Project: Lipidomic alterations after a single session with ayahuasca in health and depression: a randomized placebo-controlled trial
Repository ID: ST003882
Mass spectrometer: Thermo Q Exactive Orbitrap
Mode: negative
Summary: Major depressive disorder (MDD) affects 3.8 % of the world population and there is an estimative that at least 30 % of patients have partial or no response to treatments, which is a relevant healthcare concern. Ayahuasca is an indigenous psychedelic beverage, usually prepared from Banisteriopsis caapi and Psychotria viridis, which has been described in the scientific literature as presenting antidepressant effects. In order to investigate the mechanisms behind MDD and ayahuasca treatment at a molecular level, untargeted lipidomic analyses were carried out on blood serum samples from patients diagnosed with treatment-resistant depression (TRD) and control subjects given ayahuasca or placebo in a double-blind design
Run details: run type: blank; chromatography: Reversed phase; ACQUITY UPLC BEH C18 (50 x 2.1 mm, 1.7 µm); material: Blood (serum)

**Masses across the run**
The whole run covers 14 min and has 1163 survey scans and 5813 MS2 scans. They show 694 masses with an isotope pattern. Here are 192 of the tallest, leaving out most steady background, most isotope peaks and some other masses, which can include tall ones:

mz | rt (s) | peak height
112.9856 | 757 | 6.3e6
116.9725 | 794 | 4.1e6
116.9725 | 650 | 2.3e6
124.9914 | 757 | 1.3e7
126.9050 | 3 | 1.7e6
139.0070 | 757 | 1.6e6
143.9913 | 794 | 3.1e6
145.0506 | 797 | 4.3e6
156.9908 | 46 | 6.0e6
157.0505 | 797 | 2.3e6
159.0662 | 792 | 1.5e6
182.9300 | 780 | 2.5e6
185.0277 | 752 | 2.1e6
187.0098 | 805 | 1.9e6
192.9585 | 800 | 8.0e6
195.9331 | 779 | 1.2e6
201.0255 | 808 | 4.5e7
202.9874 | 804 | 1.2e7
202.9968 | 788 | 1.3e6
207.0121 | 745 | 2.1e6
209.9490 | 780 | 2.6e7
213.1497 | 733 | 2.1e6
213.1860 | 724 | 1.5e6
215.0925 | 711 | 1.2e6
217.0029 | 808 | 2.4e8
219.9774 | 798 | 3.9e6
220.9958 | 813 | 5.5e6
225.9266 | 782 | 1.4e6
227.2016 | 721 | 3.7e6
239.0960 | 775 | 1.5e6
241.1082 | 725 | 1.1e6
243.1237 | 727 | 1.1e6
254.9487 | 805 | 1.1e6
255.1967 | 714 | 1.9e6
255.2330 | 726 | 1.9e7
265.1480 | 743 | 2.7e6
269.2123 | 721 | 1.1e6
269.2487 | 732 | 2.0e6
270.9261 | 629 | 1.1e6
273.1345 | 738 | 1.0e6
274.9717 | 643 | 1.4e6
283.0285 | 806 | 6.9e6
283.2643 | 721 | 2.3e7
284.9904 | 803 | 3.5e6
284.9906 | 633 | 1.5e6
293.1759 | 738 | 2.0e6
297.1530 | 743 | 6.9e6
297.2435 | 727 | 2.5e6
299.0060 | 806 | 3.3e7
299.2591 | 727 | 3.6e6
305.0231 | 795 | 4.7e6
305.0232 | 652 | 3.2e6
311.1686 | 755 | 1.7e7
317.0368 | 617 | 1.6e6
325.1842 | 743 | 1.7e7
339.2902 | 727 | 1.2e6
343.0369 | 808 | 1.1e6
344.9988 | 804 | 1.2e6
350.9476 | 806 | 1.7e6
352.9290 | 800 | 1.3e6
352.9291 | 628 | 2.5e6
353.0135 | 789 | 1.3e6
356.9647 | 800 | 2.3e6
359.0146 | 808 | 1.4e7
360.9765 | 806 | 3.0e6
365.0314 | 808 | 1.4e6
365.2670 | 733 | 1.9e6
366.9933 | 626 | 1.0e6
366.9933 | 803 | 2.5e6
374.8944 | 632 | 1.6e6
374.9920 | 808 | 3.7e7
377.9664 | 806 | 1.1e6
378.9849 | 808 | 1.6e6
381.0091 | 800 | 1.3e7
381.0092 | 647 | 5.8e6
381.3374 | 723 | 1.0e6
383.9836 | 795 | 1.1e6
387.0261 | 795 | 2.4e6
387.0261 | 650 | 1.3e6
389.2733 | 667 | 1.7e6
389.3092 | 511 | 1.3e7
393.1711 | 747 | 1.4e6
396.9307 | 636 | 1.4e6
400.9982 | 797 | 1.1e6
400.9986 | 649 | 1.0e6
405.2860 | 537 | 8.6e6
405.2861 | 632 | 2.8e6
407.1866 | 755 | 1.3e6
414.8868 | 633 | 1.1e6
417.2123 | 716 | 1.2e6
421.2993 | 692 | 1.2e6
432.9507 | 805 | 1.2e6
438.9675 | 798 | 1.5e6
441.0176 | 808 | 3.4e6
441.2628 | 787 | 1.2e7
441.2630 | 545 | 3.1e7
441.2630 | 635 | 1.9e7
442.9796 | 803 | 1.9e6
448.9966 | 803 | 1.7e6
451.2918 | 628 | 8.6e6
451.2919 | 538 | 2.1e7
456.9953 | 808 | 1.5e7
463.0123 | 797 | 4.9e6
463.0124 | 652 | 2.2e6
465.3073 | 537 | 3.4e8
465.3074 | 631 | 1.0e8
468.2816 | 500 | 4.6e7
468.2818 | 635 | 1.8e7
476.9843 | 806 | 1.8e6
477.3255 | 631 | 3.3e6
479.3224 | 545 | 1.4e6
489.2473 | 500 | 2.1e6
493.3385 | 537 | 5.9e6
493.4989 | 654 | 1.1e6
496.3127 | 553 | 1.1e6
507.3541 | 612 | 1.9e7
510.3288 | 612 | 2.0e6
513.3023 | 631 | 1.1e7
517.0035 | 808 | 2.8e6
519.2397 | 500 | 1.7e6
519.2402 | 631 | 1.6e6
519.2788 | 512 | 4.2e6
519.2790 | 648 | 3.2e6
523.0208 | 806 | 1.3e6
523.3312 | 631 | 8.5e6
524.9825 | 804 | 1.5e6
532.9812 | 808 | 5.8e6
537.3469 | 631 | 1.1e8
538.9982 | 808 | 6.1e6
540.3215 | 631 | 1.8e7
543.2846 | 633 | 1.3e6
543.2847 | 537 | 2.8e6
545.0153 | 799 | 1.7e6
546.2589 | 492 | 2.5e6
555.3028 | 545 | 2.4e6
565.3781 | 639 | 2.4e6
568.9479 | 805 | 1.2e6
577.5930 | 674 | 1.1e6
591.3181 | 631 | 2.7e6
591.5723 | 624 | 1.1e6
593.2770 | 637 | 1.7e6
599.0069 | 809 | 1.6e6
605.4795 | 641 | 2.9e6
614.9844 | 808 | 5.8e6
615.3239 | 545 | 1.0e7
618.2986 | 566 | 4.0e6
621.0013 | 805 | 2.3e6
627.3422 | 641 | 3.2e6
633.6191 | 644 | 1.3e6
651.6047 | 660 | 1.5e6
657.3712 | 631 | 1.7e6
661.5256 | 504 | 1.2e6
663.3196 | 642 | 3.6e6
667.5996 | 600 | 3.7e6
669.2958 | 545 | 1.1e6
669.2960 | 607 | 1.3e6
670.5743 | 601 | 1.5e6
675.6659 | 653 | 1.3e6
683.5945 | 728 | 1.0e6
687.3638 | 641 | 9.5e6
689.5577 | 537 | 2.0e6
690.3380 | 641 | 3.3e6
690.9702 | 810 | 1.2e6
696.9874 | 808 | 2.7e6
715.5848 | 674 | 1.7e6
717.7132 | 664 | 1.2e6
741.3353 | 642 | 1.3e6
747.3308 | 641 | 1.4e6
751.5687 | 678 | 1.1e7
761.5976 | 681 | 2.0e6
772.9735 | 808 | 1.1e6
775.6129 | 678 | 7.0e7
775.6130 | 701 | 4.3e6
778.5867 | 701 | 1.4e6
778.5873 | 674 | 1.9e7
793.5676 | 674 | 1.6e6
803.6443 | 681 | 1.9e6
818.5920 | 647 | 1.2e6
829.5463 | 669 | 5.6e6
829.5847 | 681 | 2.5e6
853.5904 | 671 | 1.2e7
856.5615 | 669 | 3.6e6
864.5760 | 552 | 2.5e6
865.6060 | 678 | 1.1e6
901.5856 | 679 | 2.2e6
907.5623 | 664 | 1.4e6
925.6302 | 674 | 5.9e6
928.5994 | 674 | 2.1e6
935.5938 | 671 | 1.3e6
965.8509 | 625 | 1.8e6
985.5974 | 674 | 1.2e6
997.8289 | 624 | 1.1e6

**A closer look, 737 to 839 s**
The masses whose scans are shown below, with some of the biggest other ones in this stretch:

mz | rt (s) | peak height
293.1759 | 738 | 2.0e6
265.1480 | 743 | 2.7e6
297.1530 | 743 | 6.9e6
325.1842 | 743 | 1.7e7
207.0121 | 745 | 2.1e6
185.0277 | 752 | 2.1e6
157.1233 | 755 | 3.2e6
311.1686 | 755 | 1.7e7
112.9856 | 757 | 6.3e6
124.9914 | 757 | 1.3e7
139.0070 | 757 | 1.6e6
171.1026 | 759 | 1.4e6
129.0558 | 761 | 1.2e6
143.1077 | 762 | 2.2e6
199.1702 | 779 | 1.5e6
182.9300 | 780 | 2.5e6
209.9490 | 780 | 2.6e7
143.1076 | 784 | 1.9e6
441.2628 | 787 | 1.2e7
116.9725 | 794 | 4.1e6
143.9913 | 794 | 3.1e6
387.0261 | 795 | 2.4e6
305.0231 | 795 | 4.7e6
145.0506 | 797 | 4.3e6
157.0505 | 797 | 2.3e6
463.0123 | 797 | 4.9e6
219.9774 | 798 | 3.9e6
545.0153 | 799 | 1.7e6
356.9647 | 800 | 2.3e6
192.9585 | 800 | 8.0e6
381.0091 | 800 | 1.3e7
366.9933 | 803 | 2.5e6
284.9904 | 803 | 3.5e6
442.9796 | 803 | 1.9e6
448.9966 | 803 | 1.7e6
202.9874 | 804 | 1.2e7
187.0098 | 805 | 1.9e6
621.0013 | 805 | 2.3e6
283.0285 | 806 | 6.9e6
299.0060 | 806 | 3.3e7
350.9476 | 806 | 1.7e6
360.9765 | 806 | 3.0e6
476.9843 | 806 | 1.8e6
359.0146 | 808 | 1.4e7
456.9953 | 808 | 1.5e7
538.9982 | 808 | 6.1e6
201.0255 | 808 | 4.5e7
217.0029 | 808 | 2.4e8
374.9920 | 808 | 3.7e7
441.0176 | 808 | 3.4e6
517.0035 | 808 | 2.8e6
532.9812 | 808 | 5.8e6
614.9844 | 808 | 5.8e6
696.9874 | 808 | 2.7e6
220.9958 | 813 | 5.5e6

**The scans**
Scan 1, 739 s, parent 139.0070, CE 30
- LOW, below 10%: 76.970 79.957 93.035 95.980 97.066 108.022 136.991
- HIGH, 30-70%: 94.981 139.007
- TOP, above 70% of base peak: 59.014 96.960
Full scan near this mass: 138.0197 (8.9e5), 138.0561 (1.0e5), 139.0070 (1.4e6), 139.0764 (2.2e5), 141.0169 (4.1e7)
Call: Ion C3H7O4S-, likely [M-H]- of C3H8O4S; structure open.
Assigned peaks: 139.007 = precursor | 96.960 = HO4S- | 94.981 = CH3O3S- | 76.970 = CHO2S- | 59.014 = C2H3O2-

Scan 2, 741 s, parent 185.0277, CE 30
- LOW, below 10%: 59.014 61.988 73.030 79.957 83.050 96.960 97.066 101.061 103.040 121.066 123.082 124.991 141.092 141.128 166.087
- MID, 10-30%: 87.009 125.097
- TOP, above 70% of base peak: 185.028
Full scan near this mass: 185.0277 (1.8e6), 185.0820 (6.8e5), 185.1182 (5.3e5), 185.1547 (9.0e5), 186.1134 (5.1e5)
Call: Ion C8H9O3S-, likely [M-H]- of C8H10O3S; structure open. Likely class: Benzene and substituted derivatives.
Candidates for C8H10O3S [M-H]-, with the chance of each: 4-ethylphenylsulfonic acid, CCc1ccc(S(=O)(=O)O)cc1: 10% | 2,4-Dimethylbenzenesulfonic acid, Cc1ccc(S(=O)(=O)O)c(C)c1: 4% | other: 86%
Assigned peaks: 185.028 = precursor | 121.066 = C8H9O- | 103.040 = C4H7O3- | 97.066 = C6H9O- | 87.009 = C3H3O3- | 83.050 = C5H7O- | 73.030 = C3H5O2- | 59.014 = C2H3O2-

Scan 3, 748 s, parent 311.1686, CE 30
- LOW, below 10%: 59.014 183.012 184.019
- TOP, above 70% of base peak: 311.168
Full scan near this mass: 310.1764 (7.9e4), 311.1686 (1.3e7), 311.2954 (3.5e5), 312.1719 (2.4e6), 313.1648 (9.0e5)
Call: Ion C17H27O3S-, likely [M-H]- of C17H28O3S; structure open. Likely class: Benzene and substituted derivatives.
Candidates for C17H28O3S [M-H]-, with the chance of each: 4-undecan-3-ylbenzenesulfonic acid, CCCCCCCCC(CC)c1ccc(S(=O)(=O)O)cc1: 13% | 4-undecan-6-ylbenzenesulfonic acid, CCCCCC(CCCCC)c1ccc(S(=O)(=O)O)cc1: 11% | C11-LAS, CCCCCCC(CCCC)c1ccc(S(=O)(=O)O)cc1: 7% | 4-undecan-2-ylbenzenesulfonic acid, CCCCCCCCCC(C)c1ccc(S(=O)(=O)O)cc1: 7% | other: 62%
Assigned peaks: 311.168 = precursor | 183.012 = C8H7O3S- | 59.014 = C2H3O2-

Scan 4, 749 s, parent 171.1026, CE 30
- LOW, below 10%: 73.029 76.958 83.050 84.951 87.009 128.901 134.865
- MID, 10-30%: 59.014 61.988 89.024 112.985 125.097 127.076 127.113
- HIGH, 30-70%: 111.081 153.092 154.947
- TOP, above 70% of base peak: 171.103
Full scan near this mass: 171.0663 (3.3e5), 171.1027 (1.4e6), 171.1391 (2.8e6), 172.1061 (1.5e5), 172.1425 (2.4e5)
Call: The ion is C9H15O3-.
Assigned peaks: 171.103 = precursor | 153.092 = C9H13O2- | 127.113 = C8H15O- | 127.076 = C7H11O2- | 125.097 = C8H13O- | 111.081 = C7H11O- | 89.024 = C3H5O3- | 87.009 = C3H3O3- | 83.050 = C5H7O- | 73.029 = C3H5O2- | 59.014 = C2H3O2-

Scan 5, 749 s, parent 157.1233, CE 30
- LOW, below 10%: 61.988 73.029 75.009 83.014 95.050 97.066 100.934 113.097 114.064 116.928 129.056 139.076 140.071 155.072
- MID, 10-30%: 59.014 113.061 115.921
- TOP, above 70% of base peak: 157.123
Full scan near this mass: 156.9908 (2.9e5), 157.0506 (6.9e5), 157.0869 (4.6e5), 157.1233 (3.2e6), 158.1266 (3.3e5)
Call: The ion is C9H17O2-.
Assigned peaks: 157.123 = precursor | 113.097 = C7H13O- | 113.061 = C6H9O2- | 97.066 = C6H9O- | 95.050 = C6H7O- | 73.029 = C3H5O2- | 59.014 = C2H3O2-

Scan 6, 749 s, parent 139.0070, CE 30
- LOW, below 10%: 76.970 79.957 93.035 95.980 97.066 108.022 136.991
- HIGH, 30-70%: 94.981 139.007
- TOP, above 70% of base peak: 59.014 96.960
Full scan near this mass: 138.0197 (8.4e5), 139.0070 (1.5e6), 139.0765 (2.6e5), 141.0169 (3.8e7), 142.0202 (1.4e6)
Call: Ion C3H7O4S-, likely [M-H]- of C3H8O4S; structure open.
Assigned peaks: 139.007 = precursor | 96.960 = HO4S- | 94.981 = CH3O3S- | 59.014 = C2H3O2-

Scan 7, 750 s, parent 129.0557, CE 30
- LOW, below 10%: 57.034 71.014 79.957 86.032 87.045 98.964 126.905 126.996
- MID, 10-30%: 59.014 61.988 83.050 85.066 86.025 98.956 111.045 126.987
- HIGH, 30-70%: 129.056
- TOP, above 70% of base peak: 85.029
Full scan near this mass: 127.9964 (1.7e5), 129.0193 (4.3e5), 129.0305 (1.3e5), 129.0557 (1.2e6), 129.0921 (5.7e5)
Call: The ion is C6H9O3-.
Assigned peaks: 129.056 = precursor | 111.045 = C6H7O2- | 87.045 = C4H7O2- | 85.066 = C5H9O- | 85.029 = C4H5O2- | 83.050 = C5H7O- | 59.014 = C2H3O2- | 57.034 = C3H5O-

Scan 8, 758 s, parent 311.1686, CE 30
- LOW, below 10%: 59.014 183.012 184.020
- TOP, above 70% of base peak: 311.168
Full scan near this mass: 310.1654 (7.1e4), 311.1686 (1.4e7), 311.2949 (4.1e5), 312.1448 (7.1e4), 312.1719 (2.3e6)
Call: Ion C17H27O3S-, likely [M-H]- of C17H28O3S; structure open. Likely class: Benzene and substituted derivatives.
Candidates for C17H28O3S [M-H]-, with the chance of each: 4-undecan-3-ylbenzenesulfonic acid, CCCCCCCCC(CC)c1ccc(S(=O)(=O)O)cc1: 13% | 4-undecan-6-ylbenzenesulfonic acid, CCCCCC(CCCCC)c1ccc(S(=O)(=O)O)cc1: 11% | C11-LAS, CCCCCCC(CCCC)c1ccc(S(=O)(=O)O)cc1: 7% | 4-undecan-2-ylbenzenesulfonic acid, CCCCCCCCCC(C)c1ccc(S(=O)(=O)O)cc1: 7% | other: 62%
Assigned peaks: 311.168 = precursor | 184.020 = C8H8O3S-• | 183.012 = C8H7O3S- | 59.014 = C2H3O2-

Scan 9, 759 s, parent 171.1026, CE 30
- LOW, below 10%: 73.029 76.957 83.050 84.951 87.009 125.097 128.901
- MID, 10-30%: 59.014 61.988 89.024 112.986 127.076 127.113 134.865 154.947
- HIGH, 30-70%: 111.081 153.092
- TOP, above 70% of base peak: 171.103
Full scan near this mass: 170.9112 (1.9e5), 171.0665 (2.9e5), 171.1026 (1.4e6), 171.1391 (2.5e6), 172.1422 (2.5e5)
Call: The ion is C9H15O3-.
Assigned peaks: 171.103 = precursor | 153.092 = C9H13O2- | 127.113 = C8H15O- | 127.076 = C7H11O2- | 125.097 = C8H13O- | 111.081 = C7H11O- | 89.024 = C3H5O3- | 87.009 = C3H3O3- | 83.050 = C5H7O- | 73.029 = C3H5O2- | 59.014 = C2H3O2-

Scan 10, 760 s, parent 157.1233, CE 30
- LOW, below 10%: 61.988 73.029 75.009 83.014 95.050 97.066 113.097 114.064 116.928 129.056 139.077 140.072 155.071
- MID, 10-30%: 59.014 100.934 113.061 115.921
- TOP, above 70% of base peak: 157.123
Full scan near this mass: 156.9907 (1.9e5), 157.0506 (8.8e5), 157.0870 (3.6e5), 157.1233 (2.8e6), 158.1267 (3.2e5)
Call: The ion is C9H17O2-.
Assigned peaks: 157.123 = precursor | 113.097 = C7H13O- | 113.061 = C6H9O2- | 97.066 = C6H9O- | 95.050 = C6H7O- | 73.029 = C3H5O2- | 59.014 = C2H3O2-

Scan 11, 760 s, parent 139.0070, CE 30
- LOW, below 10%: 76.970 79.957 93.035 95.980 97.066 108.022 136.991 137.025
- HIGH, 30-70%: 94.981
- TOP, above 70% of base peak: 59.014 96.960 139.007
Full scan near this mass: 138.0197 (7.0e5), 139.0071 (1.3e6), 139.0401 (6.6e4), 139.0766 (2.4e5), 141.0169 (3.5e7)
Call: Ion C3H7O4S-, likely [M-H]- of C3H8O4S; structure open.
Assigned peaks: 139.007 = precursor | 96.960 = HO4S- | 94.981 = CH3O3S- | 76.970 = CHO2S- | 59.014 = C2H3O2-

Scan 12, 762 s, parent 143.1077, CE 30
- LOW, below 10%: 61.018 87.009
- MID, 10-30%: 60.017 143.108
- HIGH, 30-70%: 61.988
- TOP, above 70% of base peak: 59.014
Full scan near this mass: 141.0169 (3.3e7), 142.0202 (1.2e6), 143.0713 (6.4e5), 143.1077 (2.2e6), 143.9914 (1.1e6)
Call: The ion is C8H15O2-.
Assigned peaks: 143.108 = precursor | 59.014 = C2H3O2-

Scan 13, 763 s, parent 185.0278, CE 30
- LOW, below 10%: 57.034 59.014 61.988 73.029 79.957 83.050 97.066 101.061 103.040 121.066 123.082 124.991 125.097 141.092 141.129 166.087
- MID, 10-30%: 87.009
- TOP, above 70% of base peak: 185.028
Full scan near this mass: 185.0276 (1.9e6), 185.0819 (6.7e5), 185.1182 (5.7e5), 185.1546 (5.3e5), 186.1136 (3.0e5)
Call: The ion is C8H9O3S-. Likely class: Benzene and substituted derivatives.
Assigned peaks: 185.028 = precursor | 121.066 = C8H9O- | 103.040 = C4H7O3- | 97.066 = C6H9O- | 87.009 = C3H3O3- | 83.050 = C5H7O- | 73.029 = C3H5O2- | 59.014 = C2H3O2- | 57.034 = C3H5O-

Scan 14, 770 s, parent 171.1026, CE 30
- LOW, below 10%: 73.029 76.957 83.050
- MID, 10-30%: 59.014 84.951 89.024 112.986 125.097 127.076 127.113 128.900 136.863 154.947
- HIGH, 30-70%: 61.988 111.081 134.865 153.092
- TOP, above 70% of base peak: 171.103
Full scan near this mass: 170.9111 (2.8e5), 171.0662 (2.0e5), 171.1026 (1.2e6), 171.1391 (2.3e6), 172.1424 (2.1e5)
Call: The ion is C9H15O3-.
Assigned peaks: 171.103 = precursor | 153.092 = C9H13O2- | 127.113 = C8H15O- | 127.076 = C7H11O2- | 125.097 = C8H13O- | 111.081 = C7H11O- | 89.024 = C3H5O3- | 83.050 = C5H7O- | 73.029 = C3H5O2- | 59.014 = C2H3O2-

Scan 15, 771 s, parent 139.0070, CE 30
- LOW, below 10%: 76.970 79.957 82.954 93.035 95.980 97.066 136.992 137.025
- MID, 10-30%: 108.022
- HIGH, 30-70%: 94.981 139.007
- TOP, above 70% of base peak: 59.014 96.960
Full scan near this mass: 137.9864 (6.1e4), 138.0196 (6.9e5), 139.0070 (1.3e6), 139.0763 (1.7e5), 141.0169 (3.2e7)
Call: Ion C3H7O4S-, likely [M-H]- of C3H8O4S; structure open.
Assigned peaks: 139.007 = precursor | 96.960 = HO4S- | 94.981 = CH3O3S- | 59.014 = C2H3O2-

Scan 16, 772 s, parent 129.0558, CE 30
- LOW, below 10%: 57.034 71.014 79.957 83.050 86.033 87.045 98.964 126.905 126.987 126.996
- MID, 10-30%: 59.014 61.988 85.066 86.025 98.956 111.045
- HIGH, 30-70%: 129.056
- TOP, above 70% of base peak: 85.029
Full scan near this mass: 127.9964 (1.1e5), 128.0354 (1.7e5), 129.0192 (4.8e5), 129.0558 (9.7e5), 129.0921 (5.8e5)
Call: The ion is C6H9O3-.
Assigned peaks: 129.056 = precursor | 111.045 = C6H7O2- | 85.066 = C5H9O- | 85.029 = C4H5O2- | 83.050 = C5H7O- | 59.014 = C2H3O2-

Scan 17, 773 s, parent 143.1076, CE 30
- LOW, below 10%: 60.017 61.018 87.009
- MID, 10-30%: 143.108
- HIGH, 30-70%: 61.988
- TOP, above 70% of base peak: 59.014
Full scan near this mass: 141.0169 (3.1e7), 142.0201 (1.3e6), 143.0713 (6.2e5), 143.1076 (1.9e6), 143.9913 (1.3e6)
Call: The ion is C8H15O2-.
Assigned peaks: 143.108 = precursor | 59.014 = C2H3O2-

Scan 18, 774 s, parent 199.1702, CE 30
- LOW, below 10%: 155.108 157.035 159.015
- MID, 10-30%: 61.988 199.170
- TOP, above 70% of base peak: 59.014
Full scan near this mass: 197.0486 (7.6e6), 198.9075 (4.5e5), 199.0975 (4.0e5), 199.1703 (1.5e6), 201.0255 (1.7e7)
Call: The ion is C12H23O2-.
Assigned peaks: 199.170 = precursor | 155.108 = C9H15O2- | 59.014 = C2H3O2-

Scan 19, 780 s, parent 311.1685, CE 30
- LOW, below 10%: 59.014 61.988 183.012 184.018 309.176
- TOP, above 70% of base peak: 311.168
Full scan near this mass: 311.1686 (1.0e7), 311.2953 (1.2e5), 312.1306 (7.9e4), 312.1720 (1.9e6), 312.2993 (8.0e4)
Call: The ion is C17H27O3S-.
Assigned peaks: 311.168 = precursor | 183.012 = C8H7O3S- | 59.014 = C2H3O2-

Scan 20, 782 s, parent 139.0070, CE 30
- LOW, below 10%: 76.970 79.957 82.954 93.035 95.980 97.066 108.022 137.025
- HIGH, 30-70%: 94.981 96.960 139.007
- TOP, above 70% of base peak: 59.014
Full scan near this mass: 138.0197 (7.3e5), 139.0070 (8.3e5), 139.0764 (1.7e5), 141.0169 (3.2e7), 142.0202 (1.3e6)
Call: Ion C3H7O4S-, likely [M-H]- of C3H8O4S; structure open.
Assigned peaks: 139.007 = precursor | 96.960 = HO4S- | 94.981 = CH3O3S- | 76.970 = CHO2S- | 59.014 = C2H3O2-

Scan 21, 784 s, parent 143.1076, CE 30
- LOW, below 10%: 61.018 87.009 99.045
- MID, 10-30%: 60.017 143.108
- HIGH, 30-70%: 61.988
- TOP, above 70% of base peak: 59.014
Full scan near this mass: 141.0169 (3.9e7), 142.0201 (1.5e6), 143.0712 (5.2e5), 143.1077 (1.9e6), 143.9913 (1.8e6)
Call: The ion is C8H15O2-.
Assigned peaks: 143.108 = precursor | 59.014 = C2H3O2-

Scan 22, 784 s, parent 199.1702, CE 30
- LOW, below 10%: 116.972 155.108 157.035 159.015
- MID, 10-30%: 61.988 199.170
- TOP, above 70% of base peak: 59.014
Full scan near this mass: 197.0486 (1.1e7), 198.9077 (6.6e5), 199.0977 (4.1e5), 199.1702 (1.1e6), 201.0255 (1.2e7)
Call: The ion is C12H23O2-.
Assigned peaks: 199.170 = precursor | 155.108 = C9H15O2- | 59.014 = C2H3O2-

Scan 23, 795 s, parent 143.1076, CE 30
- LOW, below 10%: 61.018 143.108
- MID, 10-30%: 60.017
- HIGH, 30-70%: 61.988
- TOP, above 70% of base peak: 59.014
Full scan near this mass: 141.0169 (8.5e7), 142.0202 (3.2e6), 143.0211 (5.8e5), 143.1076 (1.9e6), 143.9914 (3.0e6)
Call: The ion is C8H15O2-.
Assigned peaks: 143.108 = precursor | 59.014 = C2H3O2-

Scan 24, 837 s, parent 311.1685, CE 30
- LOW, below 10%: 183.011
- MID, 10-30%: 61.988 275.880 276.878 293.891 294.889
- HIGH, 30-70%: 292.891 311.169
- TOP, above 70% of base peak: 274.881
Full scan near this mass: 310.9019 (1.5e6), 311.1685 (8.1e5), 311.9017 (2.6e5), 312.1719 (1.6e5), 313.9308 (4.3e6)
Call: Ion formula probably C17H27O3S-. Much of the strong signal is not assigned to this ion. The spectrum may be mixed.

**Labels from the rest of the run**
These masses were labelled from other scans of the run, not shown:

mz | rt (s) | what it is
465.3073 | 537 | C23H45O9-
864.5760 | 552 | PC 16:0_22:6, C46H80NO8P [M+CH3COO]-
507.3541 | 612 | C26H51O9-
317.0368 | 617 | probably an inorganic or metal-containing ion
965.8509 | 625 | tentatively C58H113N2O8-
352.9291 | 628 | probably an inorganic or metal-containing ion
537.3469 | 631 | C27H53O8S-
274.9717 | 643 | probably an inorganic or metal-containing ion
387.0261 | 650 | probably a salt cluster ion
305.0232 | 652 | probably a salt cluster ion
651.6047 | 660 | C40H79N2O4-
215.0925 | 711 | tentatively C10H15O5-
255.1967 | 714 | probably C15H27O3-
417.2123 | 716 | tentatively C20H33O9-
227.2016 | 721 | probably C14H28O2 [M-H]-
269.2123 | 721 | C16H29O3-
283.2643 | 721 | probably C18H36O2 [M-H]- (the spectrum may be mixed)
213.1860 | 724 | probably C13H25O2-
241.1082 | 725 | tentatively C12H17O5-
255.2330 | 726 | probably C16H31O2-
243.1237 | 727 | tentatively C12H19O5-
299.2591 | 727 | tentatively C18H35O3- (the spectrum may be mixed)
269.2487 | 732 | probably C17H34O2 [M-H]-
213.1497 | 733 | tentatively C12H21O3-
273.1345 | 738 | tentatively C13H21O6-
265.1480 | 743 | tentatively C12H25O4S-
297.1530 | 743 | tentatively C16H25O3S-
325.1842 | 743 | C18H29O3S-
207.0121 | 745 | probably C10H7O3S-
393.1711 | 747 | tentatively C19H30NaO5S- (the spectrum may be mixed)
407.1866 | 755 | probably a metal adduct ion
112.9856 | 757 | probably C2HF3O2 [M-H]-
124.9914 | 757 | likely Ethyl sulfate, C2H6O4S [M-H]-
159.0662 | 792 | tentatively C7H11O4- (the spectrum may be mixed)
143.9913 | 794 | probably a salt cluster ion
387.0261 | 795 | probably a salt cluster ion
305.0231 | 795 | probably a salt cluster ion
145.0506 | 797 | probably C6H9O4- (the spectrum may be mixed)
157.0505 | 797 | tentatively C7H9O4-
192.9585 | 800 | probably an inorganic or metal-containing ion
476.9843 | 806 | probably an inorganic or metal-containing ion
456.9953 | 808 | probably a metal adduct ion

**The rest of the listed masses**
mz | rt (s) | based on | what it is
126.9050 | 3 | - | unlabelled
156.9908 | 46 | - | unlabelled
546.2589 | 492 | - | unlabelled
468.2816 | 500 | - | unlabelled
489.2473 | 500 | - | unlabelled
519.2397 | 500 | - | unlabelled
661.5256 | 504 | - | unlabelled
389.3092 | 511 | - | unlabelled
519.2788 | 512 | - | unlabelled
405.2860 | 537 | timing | probably [M-H]- of the molecule that gives 465.3073 (C21H42O7)
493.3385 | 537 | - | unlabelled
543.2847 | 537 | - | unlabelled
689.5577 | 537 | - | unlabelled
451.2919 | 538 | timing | probably [M+HCOO]- of the molecule that gives 465.3073 (C21H42O7)
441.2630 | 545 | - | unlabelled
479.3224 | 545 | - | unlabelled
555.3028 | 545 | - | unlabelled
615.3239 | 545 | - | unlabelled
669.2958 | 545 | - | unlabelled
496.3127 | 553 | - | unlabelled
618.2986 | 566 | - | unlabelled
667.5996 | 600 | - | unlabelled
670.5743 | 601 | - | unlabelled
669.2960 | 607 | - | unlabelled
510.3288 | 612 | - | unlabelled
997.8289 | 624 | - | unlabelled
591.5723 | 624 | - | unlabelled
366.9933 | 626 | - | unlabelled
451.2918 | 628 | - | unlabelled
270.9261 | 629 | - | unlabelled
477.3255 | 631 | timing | probably [M-H]- of the molecule that gives 537.3469 (C25H50O6S)
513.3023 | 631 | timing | probably [M+Cl]- of the molecule that gives 537.3469 (C25H50O6S)
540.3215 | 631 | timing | probably [M+NO3]- of the molecule that gives 537.3469 (C25H50O6S)
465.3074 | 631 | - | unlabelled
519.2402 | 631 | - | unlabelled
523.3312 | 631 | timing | probably [M+HCOO]- of the molecule that gives 537.3469 (C25H50O6S)
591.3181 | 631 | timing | probably [M+CF3COO]- of the molecule that gives 537.3469 (C25H50O6S)
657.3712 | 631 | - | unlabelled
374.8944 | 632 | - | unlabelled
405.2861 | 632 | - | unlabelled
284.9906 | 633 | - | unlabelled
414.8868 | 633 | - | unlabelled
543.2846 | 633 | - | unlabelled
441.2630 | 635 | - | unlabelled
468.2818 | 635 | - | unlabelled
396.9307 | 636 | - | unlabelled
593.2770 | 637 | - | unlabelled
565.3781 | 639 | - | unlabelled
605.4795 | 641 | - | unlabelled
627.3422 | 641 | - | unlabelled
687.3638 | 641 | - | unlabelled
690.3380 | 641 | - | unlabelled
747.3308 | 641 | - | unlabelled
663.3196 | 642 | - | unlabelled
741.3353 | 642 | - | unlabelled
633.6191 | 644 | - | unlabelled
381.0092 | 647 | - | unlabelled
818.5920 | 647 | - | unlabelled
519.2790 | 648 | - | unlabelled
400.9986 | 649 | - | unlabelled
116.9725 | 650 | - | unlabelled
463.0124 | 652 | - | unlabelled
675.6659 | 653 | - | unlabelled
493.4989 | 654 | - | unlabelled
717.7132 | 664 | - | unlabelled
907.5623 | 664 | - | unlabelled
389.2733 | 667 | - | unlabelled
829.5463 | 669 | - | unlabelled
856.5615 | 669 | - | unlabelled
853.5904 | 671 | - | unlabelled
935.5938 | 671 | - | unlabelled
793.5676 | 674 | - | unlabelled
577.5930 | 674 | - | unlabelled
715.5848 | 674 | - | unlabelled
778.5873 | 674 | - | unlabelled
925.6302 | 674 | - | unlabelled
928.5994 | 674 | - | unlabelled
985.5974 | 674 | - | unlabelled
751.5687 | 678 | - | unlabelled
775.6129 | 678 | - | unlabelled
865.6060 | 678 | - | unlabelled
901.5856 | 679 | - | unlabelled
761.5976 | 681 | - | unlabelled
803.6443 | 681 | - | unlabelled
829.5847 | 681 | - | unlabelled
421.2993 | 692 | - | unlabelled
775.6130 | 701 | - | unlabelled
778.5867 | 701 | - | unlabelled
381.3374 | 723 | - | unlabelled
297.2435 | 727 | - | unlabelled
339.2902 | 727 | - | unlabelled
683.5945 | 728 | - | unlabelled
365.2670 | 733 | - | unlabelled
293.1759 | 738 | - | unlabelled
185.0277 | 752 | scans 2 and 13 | probably C8H10O3S [M-H]-
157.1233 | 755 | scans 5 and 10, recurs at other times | C9H17O2- (perhaps background, or a peak's tail)
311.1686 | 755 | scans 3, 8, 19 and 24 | probably C17H28O3S [M-H]-
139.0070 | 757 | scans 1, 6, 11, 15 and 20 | probably C3H8O4S [M-H]-
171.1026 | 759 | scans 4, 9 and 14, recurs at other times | C9H15O3- (perhaps background, or a peak's tail)
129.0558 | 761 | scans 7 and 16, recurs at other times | C6H9O3- (perhaps background, or a peak's tail)
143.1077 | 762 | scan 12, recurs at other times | C8H15O2- (perhaps background, or a peak's tail)
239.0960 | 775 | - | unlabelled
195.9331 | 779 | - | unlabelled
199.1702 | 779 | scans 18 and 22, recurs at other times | C12H23O2- (perhaps background, or a peak's tail)
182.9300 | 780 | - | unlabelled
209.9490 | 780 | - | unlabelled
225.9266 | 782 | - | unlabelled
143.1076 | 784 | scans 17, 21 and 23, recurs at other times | C8H15O2- (perhaps background, or a peak's tail)
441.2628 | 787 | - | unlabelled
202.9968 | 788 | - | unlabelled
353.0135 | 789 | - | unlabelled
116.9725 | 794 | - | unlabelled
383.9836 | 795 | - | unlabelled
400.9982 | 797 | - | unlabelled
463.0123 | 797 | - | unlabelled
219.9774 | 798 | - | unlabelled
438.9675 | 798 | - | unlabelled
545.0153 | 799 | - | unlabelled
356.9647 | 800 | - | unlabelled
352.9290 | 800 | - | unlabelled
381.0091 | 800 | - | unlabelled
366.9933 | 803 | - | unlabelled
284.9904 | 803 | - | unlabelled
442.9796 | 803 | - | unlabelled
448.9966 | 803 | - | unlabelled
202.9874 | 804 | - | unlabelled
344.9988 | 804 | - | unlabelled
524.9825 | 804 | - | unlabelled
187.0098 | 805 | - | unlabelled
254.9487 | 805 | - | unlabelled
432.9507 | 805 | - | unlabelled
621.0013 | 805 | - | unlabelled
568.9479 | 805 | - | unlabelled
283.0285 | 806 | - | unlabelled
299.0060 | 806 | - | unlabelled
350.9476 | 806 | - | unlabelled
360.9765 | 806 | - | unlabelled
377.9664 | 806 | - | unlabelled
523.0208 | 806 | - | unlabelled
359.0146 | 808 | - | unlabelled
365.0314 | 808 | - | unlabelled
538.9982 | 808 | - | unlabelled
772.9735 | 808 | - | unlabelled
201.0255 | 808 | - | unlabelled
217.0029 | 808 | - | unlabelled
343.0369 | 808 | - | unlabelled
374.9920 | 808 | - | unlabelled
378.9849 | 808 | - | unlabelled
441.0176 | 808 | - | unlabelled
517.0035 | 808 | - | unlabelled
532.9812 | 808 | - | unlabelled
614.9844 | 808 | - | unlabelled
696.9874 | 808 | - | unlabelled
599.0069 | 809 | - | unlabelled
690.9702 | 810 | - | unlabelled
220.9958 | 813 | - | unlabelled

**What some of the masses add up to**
- At 537 s, 3 masses probably come from one molecule, C21H42O7: 465.3073 [M+CH3COO]-, 405.2860 [M-H]- and 451.2919 [M+HCOO]-.
- At 631 s, 6 masses probably come from one molecule, C25H50O6S: 537.3469 [M+CH3COO]-, 477.3255 [M-H]-, 523.3312 [M+HCOO]-, 513.3023 [M+Cl]-, 540.3215 [M+NO3]- and 591.3181 [M+CF3COO]-.